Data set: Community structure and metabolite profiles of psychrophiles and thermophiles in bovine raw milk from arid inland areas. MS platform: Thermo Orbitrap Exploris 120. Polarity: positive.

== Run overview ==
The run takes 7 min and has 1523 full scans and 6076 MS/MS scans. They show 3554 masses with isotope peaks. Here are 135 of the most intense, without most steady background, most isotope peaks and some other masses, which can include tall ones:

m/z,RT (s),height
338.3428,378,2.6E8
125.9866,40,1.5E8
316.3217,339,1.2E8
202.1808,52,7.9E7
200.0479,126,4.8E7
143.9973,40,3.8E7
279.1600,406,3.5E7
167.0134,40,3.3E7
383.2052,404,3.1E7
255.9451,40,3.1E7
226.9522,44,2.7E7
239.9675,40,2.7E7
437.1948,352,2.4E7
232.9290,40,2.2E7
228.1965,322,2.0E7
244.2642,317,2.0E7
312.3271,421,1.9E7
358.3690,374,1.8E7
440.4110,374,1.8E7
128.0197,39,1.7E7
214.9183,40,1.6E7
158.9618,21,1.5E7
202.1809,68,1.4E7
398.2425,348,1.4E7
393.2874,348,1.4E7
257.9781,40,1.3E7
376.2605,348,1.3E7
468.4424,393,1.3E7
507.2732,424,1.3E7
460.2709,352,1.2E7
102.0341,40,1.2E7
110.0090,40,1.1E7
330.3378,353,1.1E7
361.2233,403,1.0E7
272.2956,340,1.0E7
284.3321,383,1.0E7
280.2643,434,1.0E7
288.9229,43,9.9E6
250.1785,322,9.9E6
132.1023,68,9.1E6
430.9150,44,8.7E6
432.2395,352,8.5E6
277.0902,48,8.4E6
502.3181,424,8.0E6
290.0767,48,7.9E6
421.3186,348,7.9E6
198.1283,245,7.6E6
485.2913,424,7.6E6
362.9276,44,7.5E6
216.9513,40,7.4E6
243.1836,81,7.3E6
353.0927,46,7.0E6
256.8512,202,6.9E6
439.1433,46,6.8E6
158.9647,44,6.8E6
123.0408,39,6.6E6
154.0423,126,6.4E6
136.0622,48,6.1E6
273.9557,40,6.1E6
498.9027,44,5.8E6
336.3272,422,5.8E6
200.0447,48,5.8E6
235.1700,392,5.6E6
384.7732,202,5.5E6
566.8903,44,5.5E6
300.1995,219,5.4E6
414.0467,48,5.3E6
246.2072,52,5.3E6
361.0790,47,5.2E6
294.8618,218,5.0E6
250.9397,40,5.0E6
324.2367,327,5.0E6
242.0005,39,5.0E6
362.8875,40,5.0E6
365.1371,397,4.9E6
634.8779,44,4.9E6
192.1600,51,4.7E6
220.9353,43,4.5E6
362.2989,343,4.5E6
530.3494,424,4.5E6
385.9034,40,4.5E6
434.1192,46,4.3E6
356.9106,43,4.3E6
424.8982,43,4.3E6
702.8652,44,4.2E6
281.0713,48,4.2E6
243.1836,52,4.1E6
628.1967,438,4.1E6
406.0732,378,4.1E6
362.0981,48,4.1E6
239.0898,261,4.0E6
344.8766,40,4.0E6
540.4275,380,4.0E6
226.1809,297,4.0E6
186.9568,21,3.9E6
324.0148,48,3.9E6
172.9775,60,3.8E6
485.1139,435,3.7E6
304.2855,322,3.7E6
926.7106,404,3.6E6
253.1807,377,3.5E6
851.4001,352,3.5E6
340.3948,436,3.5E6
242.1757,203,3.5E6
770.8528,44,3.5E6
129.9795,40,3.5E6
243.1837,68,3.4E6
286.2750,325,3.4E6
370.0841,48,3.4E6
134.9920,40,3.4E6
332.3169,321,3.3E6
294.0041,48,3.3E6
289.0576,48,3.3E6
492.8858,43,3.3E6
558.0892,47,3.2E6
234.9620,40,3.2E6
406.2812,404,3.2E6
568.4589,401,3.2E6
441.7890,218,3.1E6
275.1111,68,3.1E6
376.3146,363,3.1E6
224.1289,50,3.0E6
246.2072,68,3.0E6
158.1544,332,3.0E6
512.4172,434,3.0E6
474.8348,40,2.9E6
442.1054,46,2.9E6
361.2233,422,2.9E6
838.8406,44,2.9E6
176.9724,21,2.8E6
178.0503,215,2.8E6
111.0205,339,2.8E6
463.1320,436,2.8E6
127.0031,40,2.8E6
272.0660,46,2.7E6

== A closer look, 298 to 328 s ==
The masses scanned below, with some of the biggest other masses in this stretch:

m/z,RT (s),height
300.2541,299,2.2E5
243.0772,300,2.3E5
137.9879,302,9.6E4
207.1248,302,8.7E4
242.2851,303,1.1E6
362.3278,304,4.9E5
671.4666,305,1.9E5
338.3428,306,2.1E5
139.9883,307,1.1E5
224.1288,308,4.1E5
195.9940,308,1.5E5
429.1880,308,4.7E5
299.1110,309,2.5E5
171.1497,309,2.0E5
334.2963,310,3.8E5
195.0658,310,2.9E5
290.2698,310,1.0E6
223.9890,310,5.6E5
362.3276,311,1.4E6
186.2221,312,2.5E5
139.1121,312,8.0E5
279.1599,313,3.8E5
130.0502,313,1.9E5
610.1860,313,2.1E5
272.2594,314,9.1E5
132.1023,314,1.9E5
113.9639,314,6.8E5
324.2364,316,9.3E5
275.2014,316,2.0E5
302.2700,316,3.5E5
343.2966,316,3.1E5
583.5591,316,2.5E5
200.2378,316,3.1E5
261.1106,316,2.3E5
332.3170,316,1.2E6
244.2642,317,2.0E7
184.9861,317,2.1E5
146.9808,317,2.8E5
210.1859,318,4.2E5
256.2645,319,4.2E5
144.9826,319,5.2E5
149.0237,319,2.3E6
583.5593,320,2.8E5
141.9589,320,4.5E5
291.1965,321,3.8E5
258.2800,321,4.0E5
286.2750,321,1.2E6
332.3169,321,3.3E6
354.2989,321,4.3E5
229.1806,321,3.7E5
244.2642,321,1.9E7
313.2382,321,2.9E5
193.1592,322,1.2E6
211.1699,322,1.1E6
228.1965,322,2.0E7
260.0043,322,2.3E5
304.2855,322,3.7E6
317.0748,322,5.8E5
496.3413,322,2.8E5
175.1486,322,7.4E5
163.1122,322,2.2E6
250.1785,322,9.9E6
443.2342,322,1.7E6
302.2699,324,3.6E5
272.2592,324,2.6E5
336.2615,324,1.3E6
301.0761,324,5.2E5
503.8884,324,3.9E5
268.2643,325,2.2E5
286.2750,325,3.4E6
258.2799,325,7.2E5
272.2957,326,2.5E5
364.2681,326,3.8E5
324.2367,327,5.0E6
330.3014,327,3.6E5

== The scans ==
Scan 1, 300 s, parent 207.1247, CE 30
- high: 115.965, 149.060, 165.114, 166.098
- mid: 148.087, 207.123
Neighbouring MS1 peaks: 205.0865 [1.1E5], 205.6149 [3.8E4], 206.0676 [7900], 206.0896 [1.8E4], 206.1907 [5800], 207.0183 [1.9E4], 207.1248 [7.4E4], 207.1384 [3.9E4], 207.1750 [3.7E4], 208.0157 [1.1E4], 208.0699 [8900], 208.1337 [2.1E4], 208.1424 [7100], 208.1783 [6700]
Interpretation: Ion formula probably C10H15N4O+. Estimated probability 0.75. The spectrum may be mixed.
Peak assignments:
- m/z 207.123 C10H15N4O+ (precursor)
- m/z 166.098 C8H12N3O+ loss of C2H3N
- m/z 165.114 C8H13N4+ loss of C2H2O
- m/z 148.087 C8H10N3+ loss of C2H5NO

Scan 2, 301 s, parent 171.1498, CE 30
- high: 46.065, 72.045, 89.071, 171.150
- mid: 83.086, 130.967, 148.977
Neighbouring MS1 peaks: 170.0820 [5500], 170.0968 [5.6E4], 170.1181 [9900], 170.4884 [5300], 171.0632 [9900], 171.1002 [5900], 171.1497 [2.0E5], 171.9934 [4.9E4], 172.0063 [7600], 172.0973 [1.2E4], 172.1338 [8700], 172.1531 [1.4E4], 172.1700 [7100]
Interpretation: Likely 3-Cyclohexyl-1,1-dimethylurea, CN(C)C(=O)NC1CCCCC1 (C9H18N2O, [M+H]+). Estimated probability 0.90.
Peak assignments:
- m/z 171.150 C9H19N2O+ (precursor)
- m/z 89.071 C3H9N2O+ loss of C6H10
- m/z 83.086 C6H11+ loss of C3H8N2O
- m/z 72.045 C3H6NO+ loss of C6H13N
- m/z 46.065 C2H8N+ loss of C7H11NO
Chance of each structure for C9H18N2O [M+H]+:
- 90% 3-Cyclohexyl-1,1-dimethylurea, CN(C)C(=O)NC1CCCCC1
- 10% something else

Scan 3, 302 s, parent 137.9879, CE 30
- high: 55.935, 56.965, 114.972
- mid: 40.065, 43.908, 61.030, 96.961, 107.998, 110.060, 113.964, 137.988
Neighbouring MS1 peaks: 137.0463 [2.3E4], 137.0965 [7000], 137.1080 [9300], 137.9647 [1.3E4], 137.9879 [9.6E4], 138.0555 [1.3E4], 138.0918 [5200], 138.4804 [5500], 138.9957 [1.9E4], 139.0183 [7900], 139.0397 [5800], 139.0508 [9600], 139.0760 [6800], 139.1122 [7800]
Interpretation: Likely inorganic or metal-containing ion. Estimated probability 0.80.

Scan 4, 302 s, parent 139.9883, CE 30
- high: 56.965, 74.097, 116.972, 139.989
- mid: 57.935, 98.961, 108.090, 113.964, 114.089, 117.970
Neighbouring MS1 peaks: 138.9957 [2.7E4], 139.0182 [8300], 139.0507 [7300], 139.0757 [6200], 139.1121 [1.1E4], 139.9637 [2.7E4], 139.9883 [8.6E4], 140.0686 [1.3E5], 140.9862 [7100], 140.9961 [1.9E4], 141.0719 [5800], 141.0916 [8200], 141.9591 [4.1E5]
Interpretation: Likely inorganic or metal-containing ion. Estimated probability 0.80. The spectrum may be mixed.

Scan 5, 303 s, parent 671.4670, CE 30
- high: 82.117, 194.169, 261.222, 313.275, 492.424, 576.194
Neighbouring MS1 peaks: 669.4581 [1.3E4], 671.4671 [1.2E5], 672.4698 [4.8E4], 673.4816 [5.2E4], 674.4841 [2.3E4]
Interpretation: Ion C37H68O8P+, likely [M+H]+ of C37H67O8P; structure open. Much of the strong signal is not assigned to this ion.

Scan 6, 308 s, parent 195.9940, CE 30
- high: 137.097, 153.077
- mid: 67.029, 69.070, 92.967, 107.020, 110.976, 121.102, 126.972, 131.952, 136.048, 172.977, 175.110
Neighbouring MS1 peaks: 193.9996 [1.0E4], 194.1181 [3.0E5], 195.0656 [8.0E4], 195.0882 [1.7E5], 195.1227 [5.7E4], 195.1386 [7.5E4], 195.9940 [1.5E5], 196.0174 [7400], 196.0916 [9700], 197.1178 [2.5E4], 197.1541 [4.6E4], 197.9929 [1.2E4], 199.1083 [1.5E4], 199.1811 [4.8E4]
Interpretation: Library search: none. Formula: undetermined.

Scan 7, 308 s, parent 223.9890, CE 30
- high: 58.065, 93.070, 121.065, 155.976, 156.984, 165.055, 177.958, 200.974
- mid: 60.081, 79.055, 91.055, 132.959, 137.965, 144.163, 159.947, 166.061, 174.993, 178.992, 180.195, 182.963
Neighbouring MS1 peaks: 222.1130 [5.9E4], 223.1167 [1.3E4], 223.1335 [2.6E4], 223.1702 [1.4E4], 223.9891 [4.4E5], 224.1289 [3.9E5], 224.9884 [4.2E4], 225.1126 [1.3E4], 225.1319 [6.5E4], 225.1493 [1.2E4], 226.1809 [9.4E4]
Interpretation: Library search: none. Formula: undetermined.

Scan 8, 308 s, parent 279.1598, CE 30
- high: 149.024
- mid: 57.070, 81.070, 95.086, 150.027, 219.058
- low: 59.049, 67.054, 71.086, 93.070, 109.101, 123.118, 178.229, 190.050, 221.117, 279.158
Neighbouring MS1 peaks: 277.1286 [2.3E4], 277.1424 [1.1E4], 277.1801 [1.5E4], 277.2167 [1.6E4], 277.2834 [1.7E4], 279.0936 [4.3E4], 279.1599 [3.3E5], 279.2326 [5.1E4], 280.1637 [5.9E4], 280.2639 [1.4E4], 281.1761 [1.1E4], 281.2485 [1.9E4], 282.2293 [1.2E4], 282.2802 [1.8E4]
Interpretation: Tentatively Dibutyl phthalate, CCCCOC(=O)c1ccccc1C(=O)OCCCC or a related isomer (C16H22O4, [M+H]+). Estimated probability 0.65.
Peak assignments:
- m/z 279.158 C16H23O4+ (precursor)
- m/z 149.024 C8H5O3+ loss of C8H18O
- m/z 123.118 C9H15+ loss of C7H8O4
- m/z 109.101 C8H13+ loss of C8H10O4
- m/z 95.086 C7H11+ loss of C9H12O4
- m/z 81.070 C6H9+ loss of C10H14O4
- m/z 59.049 C3H7O+
- m/z 57.070 C4H9+

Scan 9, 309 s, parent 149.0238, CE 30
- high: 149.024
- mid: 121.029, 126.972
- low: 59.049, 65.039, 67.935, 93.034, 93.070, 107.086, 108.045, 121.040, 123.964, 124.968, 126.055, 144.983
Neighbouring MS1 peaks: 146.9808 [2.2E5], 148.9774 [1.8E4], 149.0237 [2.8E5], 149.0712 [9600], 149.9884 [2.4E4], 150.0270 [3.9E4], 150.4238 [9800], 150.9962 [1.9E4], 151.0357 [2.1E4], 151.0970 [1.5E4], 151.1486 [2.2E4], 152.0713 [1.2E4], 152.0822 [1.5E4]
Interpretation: Composition C8H5O3+; not identified further. Possibly formed in the source.

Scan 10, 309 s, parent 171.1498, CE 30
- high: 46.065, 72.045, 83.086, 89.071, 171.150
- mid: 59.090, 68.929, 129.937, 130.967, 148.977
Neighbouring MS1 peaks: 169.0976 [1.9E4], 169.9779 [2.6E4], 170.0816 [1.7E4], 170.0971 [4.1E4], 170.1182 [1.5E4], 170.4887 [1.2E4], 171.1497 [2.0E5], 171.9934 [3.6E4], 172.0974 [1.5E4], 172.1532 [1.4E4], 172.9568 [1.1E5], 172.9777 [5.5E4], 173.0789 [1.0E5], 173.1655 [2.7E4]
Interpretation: Likely 3-Cyclohexyl-1,1-dimethylurea, CN(C)C(=O)NC1CCCCC1 (C9H18N2O, [M+H]+). Estimated probability 0.89. Likely class: Organic carbonic acids and derivatives.
Peak assignments:
- m/z 171.150 C9H19N2O+ (precursor)
- m/z 89.071 C3H9N2O+ loss of C6H10
- m/z 83.086 C6H11+ loss of C3H8N2O
- m/z 72.045 C3H6NO+ loss of C6H13N
- m/z 46.065 C2H8N+ loss of C7H11NO
Chance of each structure for C9H18N2O [M+H]+:
- 89% 3-Cyclohexyl-1,1-dimethylurea, CN(C)C(=O)NC1CCCCC1
- 11% something else

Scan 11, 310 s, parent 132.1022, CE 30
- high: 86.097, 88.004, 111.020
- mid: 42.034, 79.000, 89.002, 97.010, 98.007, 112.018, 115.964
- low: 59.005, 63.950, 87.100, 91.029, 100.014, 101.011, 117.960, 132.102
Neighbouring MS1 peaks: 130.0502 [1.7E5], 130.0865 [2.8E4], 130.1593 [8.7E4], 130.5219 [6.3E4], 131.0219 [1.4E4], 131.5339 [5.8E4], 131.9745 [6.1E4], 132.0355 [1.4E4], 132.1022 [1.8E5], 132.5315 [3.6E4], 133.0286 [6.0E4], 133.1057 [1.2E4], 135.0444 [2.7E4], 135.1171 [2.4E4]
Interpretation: Composition C6H14NO2+; not identified further. This scan alone may not settle the call. Much of the strong signal is not assigned to this ion.

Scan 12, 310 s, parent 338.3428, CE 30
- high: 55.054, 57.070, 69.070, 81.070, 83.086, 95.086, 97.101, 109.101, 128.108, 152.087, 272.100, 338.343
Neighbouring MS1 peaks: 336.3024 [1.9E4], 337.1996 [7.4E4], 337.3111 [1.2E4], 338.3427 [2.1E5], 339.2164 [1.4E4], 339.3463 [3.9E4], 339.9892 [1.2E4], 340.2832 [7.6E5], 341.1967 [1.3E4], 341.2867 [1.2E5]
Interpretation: Composition C22H44NO+; not identified further. This scan alone may not settle the call. Estimated probability 0.98.
Peak assignments:
- m/z 338.343 C22H44NO+ (precursor)
- m/z 128.108 C7H14NO+
- m/z 109.101 C8H13+
- m/z 97.101 C7H13+
- m/z 95.086 C7H11+
- m/z 83.086 C6H11+
- m/z 81.070 C6H9+
- m/z 69.070 C5H9+
- m/z 57.070 C4H9+
- m/z 55.054 C4H7+

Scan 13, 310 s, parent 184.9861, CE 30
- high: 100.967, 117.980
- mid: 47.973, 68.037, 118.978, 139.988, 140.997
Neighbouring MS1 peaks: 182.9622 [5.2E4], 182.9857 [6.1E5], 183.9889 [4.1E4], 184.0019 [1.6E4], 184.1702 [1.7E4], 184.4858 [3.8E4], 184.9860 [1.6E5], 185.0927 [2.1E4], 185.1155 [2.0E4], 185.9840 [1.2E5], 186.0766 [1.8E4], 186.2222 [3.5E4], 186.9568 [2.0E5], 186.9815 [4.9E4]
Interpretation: Likely inorganic or metal-containing ion. Estimated probability 0.80.

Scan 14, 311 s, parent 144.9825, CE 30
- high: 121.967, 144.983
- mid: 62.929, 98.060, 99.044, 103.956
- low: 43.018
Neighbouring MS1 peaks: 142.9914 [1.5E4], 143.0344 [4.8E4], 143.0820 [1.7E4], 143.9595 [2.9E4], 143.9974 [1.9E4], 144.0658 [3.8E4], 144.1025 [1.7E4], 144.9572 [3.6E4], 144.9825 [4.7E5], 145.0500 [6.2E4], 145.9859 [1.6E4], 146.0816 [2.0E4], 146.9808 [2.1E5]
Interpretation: Likely inorganic or metal-containing ion. Estimated probability 0.80.

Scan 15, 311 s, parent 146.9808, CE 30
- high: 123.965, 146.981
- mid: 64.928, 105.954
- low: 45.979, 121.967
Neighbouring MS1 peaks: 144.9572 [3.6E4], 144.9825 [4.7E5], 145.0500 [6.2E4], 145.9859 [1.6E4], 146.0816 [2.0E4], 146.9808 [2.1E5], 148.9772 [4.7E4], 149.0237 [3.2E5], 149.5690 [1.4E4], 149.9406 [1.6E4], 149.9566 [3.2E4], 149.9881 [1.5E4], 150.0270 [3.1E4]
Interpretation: Probably not a sample metabolite as such: magnesium adduct ion, MgC2H4N2O2Cl+. Estimated probability 0.69.

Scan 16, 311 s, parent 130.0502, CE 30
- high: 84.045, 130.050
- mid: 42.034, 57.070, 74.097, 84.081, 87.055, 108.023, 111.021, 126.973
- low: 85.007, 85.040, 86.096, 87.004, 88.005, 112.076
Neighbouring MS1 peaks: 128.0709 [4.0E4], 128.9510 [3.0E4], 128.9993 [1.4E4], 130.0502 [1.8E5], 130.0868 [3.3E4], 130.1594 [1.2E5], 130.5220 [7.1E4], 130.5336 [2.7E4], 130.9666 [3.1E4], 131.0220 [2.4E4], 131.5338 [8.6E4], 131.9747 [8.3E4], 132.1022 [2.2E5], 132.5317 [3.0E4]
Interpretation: Likely Pyroglutamic acid, O=C1CCC(C(=O)O)N1 (C5H7NO3, [M+H]+). Estimated probability 0.73. The spectrum may be mixed.
Peak assignments:
- m/z 130.050 C5H8NO3+ (precursor)
- m/z 84.045 C4H6NO+ loss of CH2O2
- m/z 42.034 C2H4N+ loss of C3H4O3
Chance of each structure for C5H7NO3 [M+H]+:
- 73% Pyroglutamic acid, O=C1CCC(C(=O)O)N1
- 27% something else

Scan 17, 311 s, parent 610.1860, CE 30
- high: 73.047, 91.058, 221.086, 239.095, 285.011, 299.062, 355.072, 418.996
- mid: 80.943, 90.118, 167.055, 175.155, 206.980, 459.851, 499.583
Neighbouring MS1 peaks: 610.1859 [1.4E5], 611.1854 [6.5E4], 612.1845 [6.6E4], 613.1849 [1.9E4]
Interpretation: Likely siloxane background ion. Estimated probability 0.95.

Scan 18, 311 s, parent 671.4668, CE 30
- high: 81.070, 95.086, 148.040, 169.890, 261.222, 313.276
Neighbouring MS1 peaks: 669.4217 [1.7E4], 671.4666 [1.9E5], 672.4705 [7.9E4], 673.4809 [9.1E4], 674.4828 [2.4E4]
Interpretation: Probably PA 34:3, C37H67O8P, as [M+H]+. Estimated probability 0.82.
Peak assignments:
- m/z 261.222 C18H29O+
- m/z 95.086 C7H11+
- m/z 81.070 C6H9+

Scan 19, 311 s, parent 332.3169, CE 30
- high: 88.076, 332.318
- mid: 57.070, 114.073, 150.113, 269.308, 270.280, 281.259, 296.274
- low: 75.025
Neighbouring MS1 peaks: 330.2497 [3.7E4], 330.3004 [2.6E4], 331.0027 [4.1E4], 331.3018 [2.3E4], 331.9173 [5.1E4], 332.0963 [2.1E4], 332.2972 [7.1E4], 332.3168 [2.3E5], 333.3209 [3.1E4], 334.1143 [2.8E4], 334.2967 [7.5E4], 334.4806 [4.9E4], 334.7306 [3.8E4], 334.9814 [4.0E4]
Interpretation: Ion C19H42NO3+, likely [M+H]+ of C19H41NO3; structure open. Estimated probability 0.87.
Peak assignments:
- m/z 332.318 C19H42NO3+ (precursor)
- m/z 270.280 C17H36NO+ loss of C2H6O2
- m/z 150.113 C6H16NO3+ loss of C13H26
- m/z 88.076 C4H10NO+
- m/z 57.070 C4H9+
Chance of each structure for C19H41NO3 [M+H]+:
- 18% CCCCCCCCCCCCCN(CCO)CCOCCO (in silico)
- 82% something else

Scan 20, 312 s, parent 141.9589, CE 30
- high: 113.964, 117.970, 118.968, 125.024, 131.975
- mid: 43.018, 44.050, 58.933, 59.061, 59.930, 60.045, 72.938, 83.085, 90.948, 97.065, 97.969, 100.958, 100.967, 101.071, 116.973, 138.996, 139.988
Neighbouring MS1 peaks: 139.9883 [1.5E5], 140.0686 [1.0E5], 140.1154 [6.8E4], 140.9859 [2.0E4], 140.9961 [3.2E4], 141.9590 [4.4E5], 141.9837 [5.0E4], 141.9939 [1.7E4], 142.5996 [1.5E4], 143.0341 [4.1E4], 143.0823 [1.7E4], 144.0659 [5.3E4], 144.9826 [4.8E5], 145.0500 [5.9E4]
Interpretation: Likely inorganic or metal-containing ion. Estimated probability 0.80.

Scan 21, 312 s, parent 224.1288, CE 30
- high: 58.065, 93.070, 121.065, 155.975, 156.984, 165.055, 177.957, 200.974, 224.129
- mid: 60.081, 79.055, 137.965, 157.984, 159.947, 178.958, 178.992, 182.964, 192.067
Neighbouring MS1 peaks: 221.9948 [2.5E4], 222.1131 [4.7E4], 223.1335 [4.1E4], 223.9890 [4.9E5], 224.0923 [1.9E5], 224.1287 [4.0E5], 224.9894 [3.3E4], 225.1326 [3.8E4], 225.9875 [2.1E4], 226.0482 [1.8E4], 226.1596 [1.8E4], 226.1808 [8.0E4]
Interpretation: Ion formula probably C12H18NO3+. The spectrum may be mixed.

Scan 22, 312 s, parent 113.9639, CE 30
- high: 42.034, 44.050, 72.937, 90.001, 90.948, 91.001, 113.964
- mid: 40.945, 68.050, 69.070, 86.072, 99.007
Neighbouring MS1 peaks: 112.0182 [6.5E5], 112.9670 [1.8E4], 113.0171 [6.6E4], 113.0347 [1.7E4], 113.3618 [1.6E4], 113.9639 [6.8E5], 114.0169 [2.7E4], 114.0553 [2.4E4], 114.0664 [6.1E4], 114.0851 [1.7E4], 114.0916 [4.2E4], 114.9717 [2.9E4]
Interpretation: Probably not a sample metabolite as such: iron adduct ion, FeC2H4NO+. This scan alone may not settle the call. Estimated probability 0.95.

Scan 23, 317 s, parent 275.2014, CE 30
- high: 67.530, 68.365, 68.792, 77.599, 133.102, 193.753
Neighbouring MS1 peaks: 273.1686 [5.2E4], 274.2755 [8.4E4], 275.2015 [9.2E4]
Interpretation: Composition C18H27O2+; not identified further. Another ion of the same compound would help confirm this.

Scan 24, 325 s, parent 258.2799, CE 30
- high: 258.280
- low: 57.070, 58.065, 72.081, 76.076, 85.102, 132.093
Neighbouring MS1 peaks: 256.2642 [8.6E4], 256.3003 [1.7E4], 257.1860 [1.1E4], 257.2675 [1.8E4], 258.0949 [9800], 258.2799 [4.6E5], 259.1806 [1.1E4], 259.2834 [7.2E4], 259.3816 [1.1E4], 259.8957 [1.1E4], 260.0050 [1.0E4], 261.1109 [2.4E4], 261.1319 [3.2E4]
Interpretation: Ion C16H36NO+, likely [M+H]+ of C16H35NO; structure open. Estimated probability 0.96.
Peak assignments:
- m/z 258.280 C16H36NO+ (precursor)
- m/z 85.102 C6H13+ loss of C10H23NO
- m/z 76.076 C3H10NO+ loss of C13H26
- m/z 72.081 C4H10N+ loss of C12H26O
- m/z 58.065 C3H8N+
- m/z 57.070 C4H9+

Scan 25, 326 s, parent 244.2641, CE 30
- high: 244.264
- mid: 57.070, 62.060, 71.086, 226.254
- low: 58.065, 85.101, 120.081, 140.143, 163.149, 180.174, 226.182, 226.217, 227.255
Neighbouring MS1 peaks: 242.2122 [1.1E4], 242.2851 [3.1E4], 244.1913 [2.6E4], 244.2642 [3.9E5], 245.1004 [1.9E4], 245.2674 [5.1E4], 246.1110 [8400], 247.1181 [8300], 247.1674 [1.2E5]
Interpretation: Composition C15H34NO+; not identified further. Estimated probability 1.00.
Peak assignments:
- m/z 244.264 C15H34NO+ (precursor)
- m/z 226.254 C15H32N+ loss of H2O
- m/z 85.101 C6H13+ loss of C9H21NO
- m/z 71.086 C5H11+ loss of C10H23NO
- m/z 62.060 C2H8NO+ loss of C13H26
- m/z 58.065 C3H8N+ loss of C12H26O
- m/z 57.070 C4H9+ loss of C11H25NO

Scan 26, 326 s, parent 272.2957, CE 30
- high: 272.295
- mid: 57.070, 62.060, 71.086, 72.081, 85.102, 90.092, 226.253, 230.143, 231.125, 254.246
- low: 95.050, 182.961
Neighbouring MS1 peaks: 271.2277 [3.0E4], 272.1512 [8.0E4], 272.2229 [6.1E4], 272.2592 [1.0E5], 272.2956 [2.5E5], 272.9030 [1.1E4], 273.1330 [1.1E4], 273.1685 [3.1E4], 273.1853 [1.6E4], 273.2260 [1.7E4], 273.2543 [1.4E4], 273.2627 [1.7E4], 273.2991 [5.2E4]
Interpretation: Ion C17H38NO+, likely [M+H]+ of C17H37NO; structure open. Estimated probability 0.95.
Peak assignments:
- m/z 272.295 C17H38NO+ (precursor)
- m/z 226.253 C15H32N+ loss of C2H6O
- m/z 90.092 C4H12NO+ loss of C13H26
- m/z 85.102 C6H13+ loss of C11H25NO
- m/z 72.081 C4H10N+
- m/z 71.086 C5H11+
- m/z 62.060 C2H8NO+
- m/z 57.070 C4H9+
Chance of each structure for C17H37NO [M+H]+:
- 17% CCCCCCCCCCCCCC(C)NCCO (in silico)
- 83% something else

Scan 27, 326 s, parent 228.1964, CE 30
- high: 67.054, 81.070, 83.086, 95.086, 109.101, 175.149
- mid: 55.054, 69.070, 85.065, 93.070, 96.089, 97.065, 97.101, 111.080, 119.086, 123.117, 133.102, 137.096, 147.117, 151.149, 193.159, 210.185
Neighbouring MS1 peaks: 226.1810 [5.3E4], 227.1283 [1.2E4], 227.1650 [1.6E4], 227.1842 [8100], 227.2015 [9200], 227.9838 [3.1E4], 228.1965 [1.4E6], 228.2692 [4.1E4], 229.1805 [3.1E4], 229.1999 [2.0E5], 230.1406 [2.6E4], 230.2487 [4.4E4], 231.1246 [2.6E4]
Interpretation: Composition C13H26NO2+; not identified further. Estimated probability 1.00.
Peak assignments:
- m/z 210.185 C13H24NO+ loss of H2O
- m/z 193.159 C13H21O+ loss of H2O + NH3
- m/z 175.149 C13H19+ loss of 2 H2O + NH3
- m/z 151.149 C11H19+ loss of C2H7NO2
- m/z 147.117 C11H15+
- m/z 133.102 C10H13+
- m/z 123.117 C9H15+ loss of C4H11NO2
- m/z 119.086 C9H11+
- m/z 111.080 C7H11O+ loss of C6H15NO
- m/z 109.101 C8H13+ loss of C5H13NO2
- m/z 97.101 C7H13+ loss of C6H13NO2
- m/z 97.065 C6H9O+ loss of C7H17NO
- m/z 95.086 C7H11+ loss of C6H15NO2
- m/z 93.070 C7H9+
- m/z 85.065 C5H9O+ loss of C8H17NO
- m/z 83.086 C6H11+ loss of C7H15NO2
- m/z 81.070 C6H9+ loss of C7H17NO2
- m/z 69.070 C5H9+ loss of C8H17NO2
- m/z 67.054 C5H7+ loss of C8H19NO2
- m/z 55.054 C4H7+ loss of C9H19NO2

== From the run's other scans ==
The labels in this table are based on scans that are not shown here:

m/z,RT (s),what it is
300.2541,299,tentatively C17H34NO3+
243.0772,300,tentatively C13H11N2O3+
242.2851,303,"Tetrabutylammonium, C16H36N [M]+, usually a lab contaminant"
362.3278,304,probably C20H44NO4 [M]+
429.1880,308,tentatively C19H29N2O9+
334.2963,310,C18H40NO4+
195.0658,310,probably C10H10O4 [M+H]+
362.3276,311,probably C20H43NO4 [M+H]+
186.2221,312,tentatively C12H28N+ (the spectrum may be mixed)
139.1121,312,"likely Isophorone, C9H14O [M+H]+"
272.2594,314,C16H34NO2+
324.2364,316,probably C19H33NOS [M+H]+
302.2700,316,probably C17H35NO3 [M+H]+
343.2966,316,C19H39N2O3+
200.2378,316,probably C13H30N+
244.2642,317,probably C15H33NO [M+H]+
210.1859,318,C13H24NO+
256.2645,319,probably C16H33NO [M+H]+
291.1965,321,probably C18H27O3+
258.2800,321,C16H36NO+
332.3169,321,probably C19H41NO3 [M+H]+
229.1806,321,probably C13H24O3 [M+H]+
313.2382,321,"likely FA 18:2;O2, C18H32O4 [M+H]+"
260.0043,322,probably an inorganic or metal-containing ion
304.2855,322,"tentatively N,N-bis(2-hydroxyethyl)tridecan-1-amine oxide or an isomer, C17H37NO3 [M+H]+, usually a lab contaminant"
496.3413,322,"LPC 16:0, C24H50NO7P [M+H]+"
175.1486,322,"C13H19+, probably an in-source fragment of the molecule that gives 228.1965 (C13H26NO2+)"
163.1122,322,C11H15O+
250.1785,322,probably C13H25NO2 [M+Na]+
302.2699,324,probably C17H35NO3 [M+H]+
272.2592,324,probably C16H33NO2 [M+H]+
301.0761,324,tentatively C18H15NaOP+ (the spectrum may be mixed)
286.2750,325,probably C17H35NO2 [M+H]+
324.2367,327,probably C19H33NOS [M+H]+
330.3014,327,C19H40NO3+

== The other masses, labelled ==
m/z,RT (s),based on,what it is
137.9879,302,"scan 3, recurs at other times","probably an inorganic or metal-containing ion (perhaps background, or a peak's tail)"
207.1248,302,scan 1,tentatively C10H15N4O+ (the spectrum may be mixed)
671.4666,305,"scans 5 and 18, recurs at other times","likely PA 34:3, C37H67O8P [M+H]+ (perhaps background, or a peak's tail)"
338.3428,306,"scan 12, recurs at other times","probably C22H44NO+ (perhaps background, or a peak's tail)"
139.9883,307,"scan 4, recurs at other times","probably an inorganic or metal-containing ion (perhaps background, or a peak's tail)"
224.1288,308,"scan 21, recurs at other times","tentatively C12H18NO3+ (the spectrum may be mixed) (perhaps background, or a peak's tail)"
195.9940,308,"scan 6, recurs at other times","not assigned (perhaps background, or a peak's tail)"
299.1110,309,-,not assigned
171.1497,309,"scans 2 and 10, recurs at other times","likely 3-Cyclohexyl-1,1-dimethylurea, C9H18N2O [M+H]+ (perhaps background, or a peak's tail)"
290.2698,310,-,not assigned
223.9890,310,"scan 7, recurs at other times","not assigned (perhaps background, or a peak's tail)"
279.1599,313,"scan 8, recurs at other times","tentatively Dibutyl phthalate or an isomer, C16H22O4 [M+H]+, usually a lab contaminant (perhaps background, or a peak's tail)"
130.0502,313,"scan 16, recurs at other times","likely Pyroglutamic acid, C5H7NO3 [M+H]+ (the spectrum may be mixed) (perhaps background, or a peak's tail)"
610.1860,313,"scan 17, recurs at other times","probably a siloxane background ion (perhaps background, or a peak's tail)"
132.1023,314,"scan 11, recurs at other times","probably C6H14NO2+ (the spectrum may be mixed) (perhaps background, or a peak's tail)"
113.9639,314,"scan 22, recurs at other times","probably an iron adduct ion (perhaps background, or a peak's tail)"
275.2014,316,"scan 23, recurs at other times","probably C18H27O2+ (perhaps background, or a peak's tail)"
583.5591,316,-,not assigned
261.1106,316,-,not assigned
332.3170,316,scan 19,probably C19H41NO3 [M+H]+
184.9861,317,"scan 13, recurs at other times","probably an inorganic or metal-containing ion (perhaps background, or a peak's tail)"
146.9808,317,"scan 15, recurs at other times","probably a magnesium adduct ion (perhaps background, or a peak's tail)"
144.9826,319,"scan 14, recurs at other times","probably an inorganic or metal-containing ion (perhaps background, or a peak's tail)"
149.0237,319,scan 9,probably C8H5O3+
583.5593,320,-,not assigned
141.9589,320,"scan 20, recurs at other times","probably an inorganic or metal-containing ion (perhaps background, or a peak's tail)"
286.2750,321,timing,"probably [M+H-H2O]+ of the molecule that gives 304.2855 (C17H37NO3), usually a lab contaminant"
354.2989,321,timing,probably [M+Na]+ of the molecule that gives 332.3169 (C19H41NO3)
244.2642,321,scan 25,C15H34NO+
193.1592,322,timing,probably [M+H-2H2O]+ of the molecule that gives 229.1806 (C13H24O3)
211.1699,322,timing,probably [M+H-H2O]+ of the molecule that gives 229.1806 (C13H24O3)
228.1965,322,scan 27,C13H26NO2+
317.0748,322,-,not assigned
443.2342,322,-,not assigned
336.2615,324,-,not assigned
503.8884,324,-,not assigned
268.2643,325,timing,probably [M+H-H2O]+ of the molecule that gives 286.2750 (C17H35NO2)
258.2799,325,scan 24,probably C16H35NO [M+H]+
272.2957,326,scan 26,probably C17H37NO [M+H]+
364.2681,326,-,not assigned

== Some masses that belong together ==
- At 321 s, 2 masses probably come from one molecule, C19H41NO3: 332.3169 [M+H]+ and 354.2989 [M+Na]+.
- At 321 s, 3 masses probably come from one molecule, C13H24O3: 229.1806 [M+H]+, 211.1699 [M+H-H2O]+ and 193.1592 [M+H-2H2O]+.
- At 322 s, 2 masses probably come from one molecule, tentatively N,N-bis(2-hydroxyethyl)tridecan-1-amine oxide or an isomer (C17H37NO3), usually a lab contaminant: 304.2855 [M+H]+ and 286.2750 [M+H-H2O]+.
- At 325 s, 2 masses probably come from one molecule, C17H35NO2: 286.2750 [M+H]+ and 268.2643 [M+H-H2O]+.